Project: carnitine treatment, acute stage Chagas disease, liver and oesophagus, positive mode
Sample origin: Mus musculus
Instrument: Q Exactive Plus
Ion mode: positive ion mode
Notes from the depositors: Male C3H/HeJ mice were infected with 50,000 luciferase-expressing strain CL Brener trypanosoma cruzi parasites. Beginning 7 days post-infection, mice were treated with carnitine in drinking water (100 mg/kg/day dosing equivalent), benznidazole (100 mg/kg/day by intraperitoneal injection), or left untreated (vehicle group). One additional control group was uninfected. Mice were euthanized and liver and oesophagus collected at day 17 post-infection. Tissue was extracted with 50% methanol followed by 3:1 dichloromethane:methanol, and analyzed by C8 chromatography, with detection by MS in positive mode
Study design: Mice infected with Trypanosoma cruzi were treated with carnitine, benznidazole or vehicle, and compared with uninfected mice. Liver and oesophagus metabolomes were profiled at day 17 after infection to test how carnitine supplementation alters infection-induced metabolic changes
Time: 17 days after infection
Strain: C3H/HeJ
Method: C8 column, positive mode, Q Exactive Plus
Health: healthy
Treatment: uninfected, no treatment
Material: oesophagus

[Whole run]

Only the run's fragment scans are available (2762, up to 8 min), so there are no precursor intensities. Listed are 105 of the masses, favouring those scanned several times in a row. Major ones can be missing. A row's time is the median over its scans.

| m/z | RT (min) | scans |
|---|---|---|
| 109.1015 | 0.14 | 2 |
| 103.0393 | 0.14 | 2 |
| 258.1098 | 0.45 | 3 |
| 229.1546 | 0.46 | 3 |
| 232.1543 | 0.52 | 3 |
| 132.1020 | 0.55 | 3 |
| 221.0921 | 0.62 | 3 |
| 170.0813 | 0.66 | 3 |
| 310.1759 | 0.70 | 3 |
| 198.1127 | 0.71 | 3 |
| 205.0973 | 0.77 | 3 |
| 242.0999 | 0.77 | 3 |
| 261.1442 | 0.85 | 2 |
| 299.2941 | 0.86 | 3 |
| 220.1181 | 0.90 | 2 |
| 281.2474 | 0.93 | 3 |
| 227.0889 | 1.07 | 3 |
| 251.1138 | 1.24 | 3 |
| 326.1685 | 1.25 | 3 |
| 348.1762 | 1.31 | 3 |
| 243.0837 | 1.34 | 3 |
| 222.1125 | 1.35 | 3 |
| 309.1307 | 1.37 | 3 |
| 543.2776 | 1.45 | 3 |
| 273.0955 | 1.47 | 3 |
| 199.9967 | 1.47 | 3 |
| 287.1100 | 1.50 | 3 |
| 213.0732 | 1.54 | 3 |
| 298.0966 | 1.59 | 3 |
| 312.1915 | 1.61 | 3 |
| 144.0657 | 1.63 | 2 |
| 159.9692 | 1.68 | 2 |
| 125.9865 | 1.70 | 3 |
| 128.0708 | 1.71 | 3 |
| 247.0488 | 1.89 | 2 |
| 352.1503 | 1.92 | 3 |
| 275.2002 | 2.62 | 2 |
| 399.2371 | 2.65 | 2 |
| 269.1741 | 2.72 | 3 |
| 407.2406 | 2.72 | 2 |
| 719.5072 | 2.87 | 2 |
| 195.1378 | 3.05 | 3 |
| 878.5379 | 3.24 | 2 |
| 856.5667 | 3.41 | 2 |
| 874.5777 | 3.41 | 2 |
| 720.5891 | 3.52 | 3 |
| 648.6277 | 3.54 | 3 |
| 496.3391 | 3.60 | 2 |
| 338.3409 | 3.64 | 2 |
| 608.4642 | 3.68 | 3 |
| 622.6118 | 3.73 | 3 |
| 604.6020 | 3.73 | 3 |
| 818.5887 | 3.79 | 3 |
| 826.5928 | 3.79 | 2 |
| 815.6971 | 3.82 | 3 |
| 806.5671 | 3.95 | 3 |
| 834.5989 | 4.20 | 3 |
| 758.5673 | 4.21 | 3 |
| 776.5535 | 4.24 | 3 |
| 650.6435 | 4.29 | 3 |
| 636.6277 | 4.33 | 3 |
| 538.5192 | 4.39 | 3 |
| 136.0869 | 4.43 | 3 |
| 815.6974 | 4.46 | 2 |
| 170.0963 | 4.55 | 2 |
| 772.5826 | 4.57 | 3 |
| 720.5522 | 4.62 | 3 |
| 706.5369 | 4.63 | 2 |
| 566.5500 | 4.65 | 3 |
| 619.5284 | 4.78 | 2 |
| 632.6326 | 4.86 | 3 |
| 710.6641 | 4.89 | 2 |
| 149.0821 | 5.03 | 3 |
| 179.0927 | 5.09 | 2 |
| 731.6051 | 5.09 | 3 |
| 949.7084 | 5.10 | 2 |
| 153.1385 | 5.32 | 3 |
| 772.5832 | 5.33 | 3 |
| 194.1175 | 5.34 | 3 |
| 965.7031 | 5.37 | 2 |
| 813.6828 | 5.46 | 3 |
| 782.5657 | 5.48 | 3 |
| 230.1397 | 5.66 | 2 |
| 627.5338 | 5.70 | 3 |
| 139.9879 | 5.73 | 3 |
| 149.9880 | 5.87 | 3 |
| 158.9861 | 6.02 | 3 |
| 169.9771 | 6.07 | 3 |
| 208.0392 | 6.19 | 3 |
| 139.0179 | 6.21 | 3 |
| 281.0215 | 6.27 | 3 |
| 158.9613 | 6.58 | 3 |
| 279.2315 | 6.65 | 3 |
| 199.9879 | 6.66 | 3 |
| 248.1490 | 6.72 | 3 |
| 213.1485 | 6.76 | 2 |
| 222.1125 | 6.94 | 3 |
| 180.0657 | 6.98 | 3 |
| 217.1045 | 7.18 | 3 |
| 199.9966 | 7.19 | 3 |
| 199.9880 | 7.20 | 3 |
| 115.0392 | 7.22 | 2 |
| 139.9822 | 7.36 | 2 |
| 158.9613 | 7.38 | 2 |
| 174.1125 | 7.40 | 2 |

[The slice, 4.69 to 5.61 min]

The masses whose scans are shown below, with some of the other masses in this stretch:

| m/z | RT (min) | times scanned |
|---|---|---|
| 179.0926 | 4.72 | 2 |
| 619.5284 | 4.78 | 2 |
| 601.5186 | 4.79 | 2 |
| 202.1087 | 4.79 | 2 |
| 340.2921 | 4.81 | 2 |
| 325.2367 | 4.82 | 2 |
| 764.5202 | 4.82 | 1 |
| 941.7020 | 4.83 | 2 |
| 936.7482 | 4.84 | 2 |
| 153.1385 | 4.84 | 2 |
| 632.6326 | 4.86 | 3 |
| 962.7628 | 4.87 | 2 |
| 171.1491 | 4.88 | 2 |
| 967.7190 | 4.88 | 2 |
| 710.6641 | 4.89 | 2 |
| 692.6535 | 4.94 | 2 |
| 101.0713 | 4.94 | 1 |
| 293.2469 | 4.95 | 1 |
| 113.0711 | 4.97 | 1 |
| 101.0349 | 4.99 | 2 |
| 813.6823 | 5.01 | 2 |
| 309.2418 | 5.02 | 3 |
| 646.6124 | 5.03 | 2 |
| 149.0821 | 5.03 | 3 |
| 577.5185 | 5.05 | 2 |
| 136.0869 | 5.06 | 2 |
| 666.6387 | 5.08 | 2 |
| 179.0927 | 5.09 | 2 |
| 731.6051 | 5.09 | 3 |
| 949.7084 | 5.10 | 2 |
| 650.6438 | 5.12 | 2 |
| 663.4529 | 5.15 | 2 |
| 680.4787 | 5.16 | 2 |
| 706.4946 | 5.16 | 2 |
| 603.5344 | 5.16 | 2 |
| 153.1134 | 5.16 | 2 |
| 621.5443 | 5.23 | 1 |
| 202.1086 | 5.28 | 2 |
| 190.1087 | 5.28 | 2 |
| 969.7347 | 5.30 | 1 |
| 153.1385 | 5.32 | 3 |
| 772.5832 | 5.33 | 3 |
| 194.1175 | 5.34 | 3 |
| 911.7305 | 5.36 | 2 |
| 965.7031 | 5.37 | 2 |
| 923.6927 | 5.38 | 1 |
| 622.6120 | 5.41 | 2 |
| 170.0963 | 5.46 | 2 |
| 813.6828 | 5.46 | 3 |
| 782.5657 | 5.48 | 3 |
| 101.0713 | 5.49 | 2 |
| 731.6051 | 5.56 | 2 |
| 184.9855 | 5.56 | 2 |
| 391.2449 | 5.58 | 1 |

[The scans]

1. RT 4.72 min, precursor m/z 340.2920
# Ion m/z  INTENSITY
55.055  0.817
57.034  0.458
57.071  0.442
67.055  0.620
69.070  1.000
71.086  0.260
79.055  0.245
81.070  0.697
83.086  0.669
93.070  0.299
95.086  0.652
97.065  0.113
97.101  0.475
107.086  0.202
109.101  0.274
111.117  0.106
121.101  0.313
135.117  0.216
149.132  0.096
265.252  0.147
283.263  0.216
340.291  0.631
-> Probably MG 18:1, C21H40O4, as [M+H-H2O]+. What was isolated is the M+1 isotope of that ion.

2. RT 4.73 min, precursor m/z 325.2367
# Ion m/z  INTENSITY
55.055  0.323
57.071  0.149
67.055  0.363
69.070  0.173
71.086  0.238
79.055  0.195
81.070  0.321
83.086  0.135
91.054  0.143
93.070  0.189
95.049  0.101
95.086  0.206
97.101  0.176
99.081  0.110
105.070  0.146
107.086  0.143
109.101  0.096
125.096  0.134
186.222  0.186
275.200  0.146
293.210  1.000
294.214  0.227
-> A weak lead: FA 18:3;O2 methyl ester, C19H32O4, [M+H]+.
Peak assignments: 293.210 C18H29O3+; 275.200 C18H27O2+; 125.096 C8H13O+; 109.101 C8H13+; 107.086 C8H11+; 105.070 C8H9+; 99.081 C6H11O+; 97.101 C7H13+; 95.086 C7H11+; 95.049 C6H7O+; 93.070 C7H9+; 91.054 C7H7+; 83.086 C6H11+; 81.070 C6H9+; 79.055 C6H7+; 71.086 C5H11+; 69.070 C5H9+; 67.055 C5H7+; 57.071 C4H9+; 55.055 C4H7+

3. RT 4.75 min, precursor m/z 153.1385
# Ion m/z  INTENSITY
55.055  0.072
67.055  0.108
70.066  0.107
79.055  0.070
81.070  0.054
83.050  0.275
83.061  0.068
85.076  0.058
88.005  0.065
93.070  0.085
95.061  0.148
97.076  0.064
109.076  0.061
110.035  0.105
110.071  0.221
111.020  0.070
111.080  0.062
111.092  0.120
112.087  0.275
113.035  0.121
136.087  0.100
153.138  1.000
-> Ion formula C9H17N2+; adduct and structure open. This scan alone may not settle the call.

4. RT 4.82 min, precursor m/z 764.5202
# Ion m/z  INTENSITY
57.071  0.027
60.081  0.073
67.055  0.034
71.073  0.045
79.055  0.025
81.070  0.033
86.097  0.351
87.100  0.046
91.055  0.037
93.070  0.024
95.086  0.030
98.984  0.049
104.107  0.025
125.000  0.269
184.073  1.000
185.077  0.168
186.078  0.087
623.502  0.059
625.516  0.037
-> Ion formula probably C43H75NO8P+. Likely class: Glycerophospholipids.
Peak assignments: 184.073 C5H15NO4P+; 125.000 C2H6O4P+; 98.984 H4O4P+; 86.097 C5H12N+; 60.081 C3H10N+

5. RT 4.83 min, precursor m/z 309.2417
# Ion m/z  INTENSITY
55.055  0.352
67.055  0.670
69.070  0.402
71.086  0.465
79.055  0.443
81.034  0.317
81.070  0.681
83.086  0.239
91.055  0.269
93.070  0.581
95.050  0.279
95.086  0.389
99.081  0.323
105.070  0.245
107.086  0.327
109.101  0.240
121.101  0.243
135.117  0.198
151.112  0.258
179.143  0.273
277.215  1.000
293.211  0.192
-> Ion formula C19H33O3+; adduct and structure open. Likely class: Fatty Acyls.
Peak assignments: 293.211 C18H29O3+; 179.143 C12H19O+; 151.112 C10H15O+; 135.117 C10H15+; 109.101 C8H13+; 107.086 C8H11+; 105.070 C8H9+; 99.081 C6H11O+; 95.086 C7H11+; 95.050 C6H7O+; 93.070 C7H9+; 91.055 C7H7+; 83.086 C6H11+; 81.070 C6H9+; 81.034 C5H5O+; 79.055 C6H7+; 71.086 C5H11+; 69.070 C5H9+; 67.055 C5H7+; 55.055 C4H7+

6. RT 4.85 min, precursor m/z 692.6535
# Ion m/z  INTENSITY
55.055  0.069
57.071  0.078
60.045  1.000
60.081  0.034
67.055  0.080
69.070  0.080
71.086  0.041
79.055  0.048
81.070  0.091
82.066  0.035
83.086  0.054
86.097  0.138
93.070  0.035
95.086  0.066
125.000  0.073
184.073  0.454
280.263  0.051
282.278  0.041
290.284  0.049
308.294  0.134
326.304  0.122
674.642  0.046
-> By mass alone: 95.086 C7H11+, 86.097 C5H12N+, 83.086 C6H11+, 81.070 C6H9+, 69.070 C5H9+, 67.055 C5H7+, 60.045 C2H6NO+, 57.071 C4H9+, 55.055 C4H7+.

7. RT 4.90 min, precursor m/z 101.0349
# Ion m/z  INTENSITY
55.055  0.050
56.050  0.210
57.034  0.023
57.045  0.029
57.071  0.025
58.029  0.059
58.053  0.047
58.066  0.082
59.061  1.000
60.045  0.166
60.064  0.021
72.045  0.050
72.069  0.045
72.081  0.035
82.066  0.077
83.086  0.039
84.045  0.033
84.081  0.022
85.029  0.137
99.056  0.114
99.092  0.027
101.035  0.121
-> C3H5N2O2+; most likely C3H4N2O2 as [M+H]+. No structure assigned. Some main peaks are unassigned, so the spectrum may be mixed.

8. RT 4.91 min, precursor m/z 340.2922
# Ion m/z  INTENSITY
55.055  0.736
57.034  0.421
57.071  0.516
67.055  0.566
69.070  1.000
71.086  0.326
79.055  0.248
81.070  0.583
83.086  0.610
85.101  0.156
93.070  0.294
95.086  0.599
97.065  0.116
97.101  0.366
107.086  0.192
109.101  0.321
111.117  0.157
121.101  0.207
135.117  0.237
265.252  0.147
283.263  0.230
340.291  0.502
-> Probably MG 18:1, C21H40O4, as [M+H-H2O]+. What was isolated is the M+1 isotope of that ion.

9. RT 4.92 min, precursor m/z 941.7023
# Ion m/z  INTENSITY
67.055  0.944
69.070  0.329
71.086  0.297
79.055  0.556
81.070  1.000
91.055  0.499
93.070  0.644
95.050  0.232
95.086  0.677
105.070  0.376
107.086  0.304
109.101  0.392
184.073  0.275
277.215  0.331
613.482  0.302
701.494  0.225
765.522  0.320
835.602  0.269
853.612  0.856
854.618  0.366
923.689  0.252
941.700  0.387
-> By mass alone: 109.101 C8H13+, 107.086 C8H11+, 105.070 C8H9+, 95.086 C7H11+, 95.050 C6H7O+, 93.070 C7H9+, 91.055 C7H7+, 81.070 C6H9+, 79.055 C6H7+, 71.086 C5H11+, 69.070 C5H9+, 67.055 C5H7+. Commonly read as 91.055 (benzyl or tropylium), though other structures fit.

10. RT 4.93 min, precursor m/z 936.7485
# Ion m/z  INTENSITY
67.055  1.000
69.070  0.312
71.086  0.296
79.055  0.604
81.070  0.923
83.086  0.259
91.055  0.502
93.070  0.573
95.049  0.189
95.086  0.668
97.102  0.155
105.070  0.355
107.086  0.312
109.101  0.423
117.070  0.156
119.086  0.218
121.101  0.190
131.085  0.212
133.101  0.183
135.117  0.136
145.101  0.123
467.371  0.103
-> Ion formula probably C55H102NO10+.
Peak assignments: 145.101 C11H13+; 135.117 C10H15+; 133.101 C10H13+; 131.085 C10H11+; 119.086 C9H11+; 117.070 C9H9+; 109.101 C8H13+; 107.086 C8H11+; 105.070 C8H9+; 97.102 C7H13+; 95.086 C7H11+; 95.049 C6H7O+; 93.070 C7H9+; 91.055 C7H7+; 83.086 C6H11+; 81.070 C6H9+; 79.055 C6H7+; 71.086 C5H11+; 69.070 C5H9+; 67.055 C5H7+

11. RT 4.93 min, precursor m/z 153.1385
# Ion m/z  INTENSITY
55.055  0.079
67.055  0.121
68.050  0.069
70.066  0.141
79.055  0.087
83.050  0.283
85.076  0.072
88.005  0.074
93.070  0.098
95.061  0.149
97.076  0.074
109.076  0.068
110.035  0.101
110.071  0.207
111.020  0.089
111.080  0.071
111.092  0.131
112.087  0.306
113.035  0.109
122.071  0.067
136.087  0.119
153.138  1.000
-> Ion formula C9H17N2+; adduct and structure open. This scan alone may not settle the call.
Peak assignments: 153.138 C9H17N2+ precursor; 111.092 C6H11N2+; 109.076 C6H9N2+; 97.076 C5H9N2+; 95.061 C5H7N2+; 93.070 C7H9+; 85.076 C4H9N2+; 79.055 C6H7+; 70.066 C4H8N+; 68.050 C4H6N+; 67.055 C5H7+; 55.055 C4H7+

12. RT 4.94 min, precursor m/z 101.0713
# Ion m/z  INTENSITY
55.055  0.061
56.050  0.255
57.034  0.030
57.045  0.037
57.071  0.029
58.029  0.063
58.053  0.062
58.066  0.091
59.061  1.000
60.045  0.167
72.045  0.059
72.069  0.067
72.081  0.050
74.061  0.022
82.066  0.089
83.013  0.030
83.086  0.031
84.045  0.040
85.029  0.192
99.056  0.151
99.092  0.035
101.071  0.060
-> C4H9N2O+; most likely C4H8N2O as [M+H]+. No structure assigned.
Peak assignments: 101.071 C4H9N2O+ precursor; 72.045 C3H6NO+; 60.045 C2H6NO+; 59.061 C2H7N2+; 58.066 C3H8N+; 58.029 C2H4NO+; 56.050 C3H6N+

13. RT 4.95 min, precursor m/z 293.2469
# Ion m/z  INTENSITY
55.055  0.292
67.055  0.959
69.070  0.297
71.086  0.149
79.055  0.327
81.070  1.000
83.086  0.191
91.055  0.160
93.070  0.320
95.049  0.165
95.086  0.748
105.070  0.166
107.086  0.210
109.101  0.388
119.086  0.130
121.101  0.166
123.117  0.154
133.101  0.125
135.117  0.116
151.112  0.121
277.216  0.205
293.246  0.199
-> A weak lead: FA 18:3 methyl ester, C19H32O2, [M+H]+.
Peak assignments: 293.246 C19H33O2+ precursor; 277.216 C18H29O2+; 151.112 C10H15O+; 135.117 C10H15+; 133.101 C10H13+; 123.117 C9H15+; 119.086 C9H11+; 109.101 C8H13+; 107.086 C8H11+; 105.070 C8H9+; 95.086 C7H11+; 95.049 C6H7O+; 93.070 C7H9+; 91.055 C7H7+; 83.086 C6H11+; 81.070 C6H9+; 79.055 C6H7+; 71.086 C5H11+; 69.070 C5H9+; 67.055 C5H7+; 55.055 C4H7+

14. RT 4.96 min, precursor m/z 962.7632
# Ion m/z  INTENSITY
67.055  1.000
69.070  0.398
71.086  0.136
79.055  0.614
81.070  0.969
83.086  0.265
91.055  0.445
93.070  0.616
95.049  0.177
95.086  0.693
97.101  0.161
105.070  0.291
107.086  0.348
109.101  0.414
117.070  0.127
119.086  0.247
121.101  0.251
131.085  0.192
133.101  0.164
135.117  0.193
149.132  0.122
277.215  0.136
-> By mass alone: 149.132 C11H17+, 135.117 C10H15+, 133.101 C10H13+, 131.085 C10H11+, 119.086 C9H11+, 117.070 C9H9+, 109.101 C8H13+, 107.086 C8H11+, 105.070 C8H9+, 97.101 C7H13+, 95.086 C7H11+, 95.049 C6H7O+, 93.070 C7H9+, 91.055 C7H7+, 83.086 C6H11+, 81.070 C6H9+, 79.055 C6H7+, 71.086 C5H11+, 69.070 C5H9+, 67.055 C5H7+. Commonly read as 91.055 (benzyl or tropylium), though other structures fit.

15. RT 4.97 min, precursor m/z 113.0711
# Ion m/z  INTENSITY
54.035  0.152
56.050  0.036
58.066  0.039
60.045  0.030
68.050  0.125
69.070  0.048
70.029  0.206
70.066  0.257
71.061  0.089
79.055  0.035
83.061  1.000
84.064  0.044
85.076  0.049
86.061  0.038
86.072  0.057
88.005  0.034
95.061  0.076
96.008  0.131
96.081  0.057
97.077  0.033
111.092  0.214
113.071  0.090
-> C5H9N2O+; most likely C5H8N2O as [M+H]+. No structure assigned.
Peak assignments: 113.071 C5H9N2O+ precursor; 95.061 C5H7N2+; 85.076 C4H9N2+; 83.061 C4H7N2+; 71.061 C3H7N2+; 70.066 C4H8N+; 70.029 C3H4NO+; 68.050 C4H6N+; 54.035 C3H4N+

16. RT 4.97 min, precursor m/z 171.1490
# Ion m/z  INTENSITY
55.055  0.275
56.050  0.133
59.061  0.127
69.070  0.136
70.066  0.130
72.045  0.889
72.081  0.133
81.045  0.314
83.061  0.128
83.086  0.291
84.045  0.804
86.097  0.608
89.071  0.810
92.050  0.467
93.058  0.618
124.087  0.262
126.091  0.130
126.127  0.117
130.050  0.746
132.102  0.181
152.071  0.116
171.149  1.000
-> Ion formula probably C9H19N2O+.
Peak assignments: 171.149 C9H19N2O+ precursor; 126.127 C8H16N+; 126.091 C7H12NO+; 93.058 C6H7N+•; 92.050 C6H6N+; 89.071 C3H9N2O+; 86.097 C5H12N+; 84.045 C4H6NO+; 83.086 C6H11+; 83.061 C4H7N2+; 81.045 C4H5N2+; 72.081 C4H10N+; 72.045 C3H6NO+; 70.066 C4H8N+; 69.070 C5H9+; 59.061 C2H7N2+; 56.050 C3H6N+; 55.055 C4H7+

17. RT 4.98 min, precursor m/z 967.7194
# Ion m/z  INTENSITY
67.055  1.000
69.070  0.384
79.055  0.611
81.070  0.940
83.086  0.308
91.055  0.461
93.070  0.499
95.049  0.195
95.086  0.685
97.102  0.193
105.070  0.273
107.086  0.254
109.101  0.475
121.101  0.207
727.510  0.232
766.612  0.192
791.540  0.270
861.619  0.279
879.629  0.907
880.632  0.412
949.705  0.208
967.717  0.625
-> Ion formula probably C57H100NaO10+. This ion alone may not settle the call.
Peak assignments: 967.717 C57H100NaO10+ precursor; 727.510 C42H72NaO8+; 109.101 C8H13+; 107.086 C8H11+; 105.070 C8H9+; 97.102 C7H13+; 95.086 C7H11+; 95.049 C6H7O+; 93.070 C7H9+; 91.055 C7H7+; 83.086 C6H11+; 81.070 C6H9+; 79.055 C6H7+; 69.070 C5H9+; 67.055 C5H7+

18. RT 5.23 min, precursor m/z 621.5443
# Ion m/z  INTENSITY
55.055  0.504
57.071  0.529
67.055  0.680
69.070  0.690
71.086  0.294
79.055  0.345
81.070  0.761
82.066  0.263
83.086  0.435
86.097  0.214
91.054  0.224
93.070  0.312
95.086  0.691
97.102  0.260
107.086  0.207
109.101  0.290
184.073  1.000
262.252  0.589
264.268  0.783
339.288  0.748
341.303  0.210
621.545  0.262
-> By mass alone: 109.101 C8H13+, 107.086 C8H11+, 97.102 C7H13+, 95.086 C7H11+, 93.070 C7H9+, 91.054 C7H7+, 86.097 C5H12N+, 83.086 C6H11+, 82.066 C5H8N+, 81.070 C6H9+, 79.055 C6H7+, 71.086 C5H11+, 69.070 C5H9+, 67.055 C5H7+, 57.071 C4H9+, 55.055 C4H7+. Commonly read as 91.054 (benzyl or tropylium), though other structures fit.

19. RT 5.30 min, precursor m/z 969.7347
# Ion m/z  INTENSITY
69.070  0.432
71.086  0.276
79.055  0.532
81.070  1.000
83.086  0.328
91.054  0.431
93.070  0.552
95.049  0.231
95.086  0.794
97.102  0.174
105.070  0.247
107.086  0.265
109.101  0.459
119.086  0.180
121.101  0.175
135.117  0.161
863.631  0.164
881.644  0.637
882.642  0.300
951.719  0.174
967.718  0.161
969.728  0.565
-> By mass alone: 135.117 C10H15+, 119.086 C9H11+, 109.101 C8H13+, 107.086 C8H11+, 105.070 C8H9+, 97.102 C7H13+, 95.086 C7H11+, 95.049 C6H7O+, 93.070 C7H9+, 91.054 C7H7+, 83.086 C6H11+, 81.070 C6H9+, 79.055 C6H7+, 71.086 C5H11+, 69.070 C5H9+. Commonly read as 91.054 (benzyl or tropylium), though other structures fit.

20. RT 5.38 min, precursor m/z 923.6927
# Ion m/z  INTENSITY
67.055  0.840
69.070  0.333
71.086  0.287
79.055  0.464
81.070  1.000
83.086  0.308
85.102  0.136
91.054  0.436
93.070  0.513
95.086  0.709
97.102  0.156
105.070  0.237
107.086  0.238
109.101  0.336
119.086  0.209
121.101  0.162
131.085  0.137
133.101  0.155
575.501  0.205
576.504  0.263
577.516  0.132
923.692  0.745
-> C55H96NaO9+; most likely C55H96O9 as [M+Na]+. No structure assigned. This scan alone may not settle the call.
Peak assignments: 923.692 C55H96NaO9+ precursor; 577.516 C35H70NaO4+; 575.501 C35H68NaO4+; 133.101 C10H13+; 131.085 C10H11+; 119.086 C9H11+; 109.101 C8H13+; 107.086 C8H11+; 105.070 C8H9+; 97.102 C7H13+; 95.086 C7H11+; 93.070 C7H9+; 91.054 C7H7+; 85.102 C6H13+; 83.086 C6H11+; 81.070 C6H9+; 79.055 C6H7+; 71.086 C5H11+; 69.070 C5H9+; 67.055 C5H7+

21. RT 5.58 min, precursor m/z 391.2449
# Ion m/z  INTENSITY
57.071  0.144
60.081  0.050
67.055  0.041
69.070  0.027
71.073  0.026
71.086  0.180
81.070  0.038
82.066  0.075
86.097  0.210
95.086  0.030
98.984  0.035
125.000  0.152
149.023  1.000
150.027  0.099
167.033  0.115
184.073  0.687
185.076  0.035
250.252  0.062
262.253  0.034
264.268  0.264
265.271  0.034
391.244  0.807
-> By mass alone: 86.097 C5H12N+, 82.066 C5H8N+, 71.086 C5H11+, 57.071 C4H9+.

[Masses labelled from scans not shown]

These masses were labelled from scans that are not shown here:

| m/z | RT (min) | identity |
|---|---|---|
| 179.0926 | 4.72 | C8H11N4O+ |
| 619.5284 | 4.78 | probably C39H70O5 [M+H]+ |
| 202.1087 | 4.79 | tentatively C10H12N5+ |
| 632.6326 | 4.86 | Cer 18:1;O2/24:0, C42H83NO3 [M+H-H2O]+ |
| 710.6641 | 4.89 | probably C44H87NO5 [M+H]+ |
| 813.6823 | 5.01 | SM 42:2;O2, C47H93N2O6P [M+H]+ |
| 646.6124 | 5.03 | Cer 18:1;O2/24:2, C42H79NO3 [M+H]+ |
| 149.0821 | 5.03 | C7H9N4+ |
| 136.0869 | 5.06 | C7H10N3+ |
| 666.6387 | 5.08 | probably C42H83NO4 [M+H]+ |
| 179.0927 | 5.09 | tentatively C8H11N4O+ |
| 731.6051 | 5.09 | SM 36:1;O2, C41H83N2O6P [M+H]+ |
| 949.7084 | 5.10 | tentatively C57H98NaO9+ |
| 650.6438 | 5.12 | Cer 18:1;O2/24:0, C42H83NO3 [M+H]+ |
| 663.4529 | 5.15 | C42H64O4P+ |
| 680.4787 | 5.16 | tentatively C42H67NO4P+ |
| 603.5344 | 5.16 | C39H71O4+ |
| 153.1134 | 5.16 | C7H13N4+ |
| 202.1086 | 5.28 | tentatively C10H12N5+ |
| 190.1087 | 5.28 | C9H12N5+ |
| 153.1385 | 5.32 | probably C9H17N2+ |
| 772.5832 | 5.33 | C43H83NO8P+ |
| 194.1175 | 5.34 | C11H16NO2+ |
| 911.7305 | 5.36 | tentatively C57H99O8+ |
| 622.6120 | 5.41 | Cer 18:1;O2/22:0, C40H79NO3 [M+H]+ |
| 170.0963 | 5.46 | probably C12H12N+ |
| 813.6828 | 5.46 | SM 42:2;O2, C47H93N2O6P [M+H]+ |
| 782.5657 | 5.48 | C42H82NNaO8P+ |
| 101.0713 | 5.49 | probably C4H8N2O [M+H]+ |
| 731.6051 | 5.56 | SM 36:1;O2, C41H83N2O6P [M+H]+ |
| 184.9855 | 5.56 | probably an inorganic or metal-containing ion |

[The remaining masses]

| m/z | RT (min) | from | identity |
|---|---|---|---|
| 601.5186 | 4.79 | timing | probably [M+H-H2O]+ of the molecule that gives 619.5284 (C39H70O5) |
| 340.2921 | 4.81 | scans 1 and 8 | perhaps an isotope peak of C21H39O3+ |
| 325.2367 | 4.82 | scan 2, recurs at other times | tentatively FA 18:3;O2 methyl ester, C19H32O4 [M+H]+ (perhaps background, or a peak's tail) |
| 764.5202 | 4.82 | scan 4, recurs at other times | tentatively C43H75NO8P+ (perhaps background, or a peak's tail) |
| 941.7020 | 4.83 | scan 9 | unknown |
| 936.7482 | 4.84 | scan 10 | tentatively C55H102NO10+ |
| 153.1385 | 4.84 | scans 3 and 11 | probably C9H17N2+ |
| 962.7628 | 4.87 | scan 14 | unknown |
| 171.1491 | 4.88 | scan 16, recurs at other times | tentatively C9H19N2O+ (perhaps background, or a peak's tail) |
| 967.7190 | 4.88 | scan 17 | tentatively C57H100NaO10+ |
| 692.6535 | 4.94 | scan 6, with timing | probably [M+H-H2O]+ of the molecule that gives 710.6641 (C44H87NO5) |
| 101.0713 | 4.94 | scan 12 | probably C4H8N2O [M+H]+ |
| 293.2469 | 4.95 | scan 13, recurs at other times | tentatively FA 18:3 methyl ester, C19H32O2 [M+H]+ (perhaps background, or a peak's tail) |
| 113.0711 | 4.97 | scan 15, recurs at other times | probably C5H8N2O [M+H]+ (perhaps background, or a peak's tail) |
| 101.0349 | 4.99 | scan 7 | probably C3H4N2O2 [M+H]+ (the spectrum may be mixed) |
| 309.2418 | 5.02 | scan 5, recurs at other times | C19H33O3+ (perhaps background, or a peak's tail) |
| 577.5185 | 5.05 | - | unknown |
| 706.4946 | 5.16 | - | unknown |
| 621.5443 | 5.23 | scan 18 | unknown |
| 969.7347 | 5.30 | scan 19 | unknown |
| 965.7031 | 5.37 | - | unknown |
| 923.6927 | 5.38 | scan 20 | probably C55H96O9 [M+Na]+ |
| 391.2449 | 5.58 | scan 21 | unknown |

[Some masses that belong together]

- At 4.78 min, 2 masses probably come from one molecule, C39H70O5: 619.5284 [M+H]+ and 601.5186 [M+H-H2O]+.
- At 4.89 min, 2 masses probably come from one molecule, C44H87NO5: 710.6641 [M+H]+ and 692.6535 [M+H-H2O]+.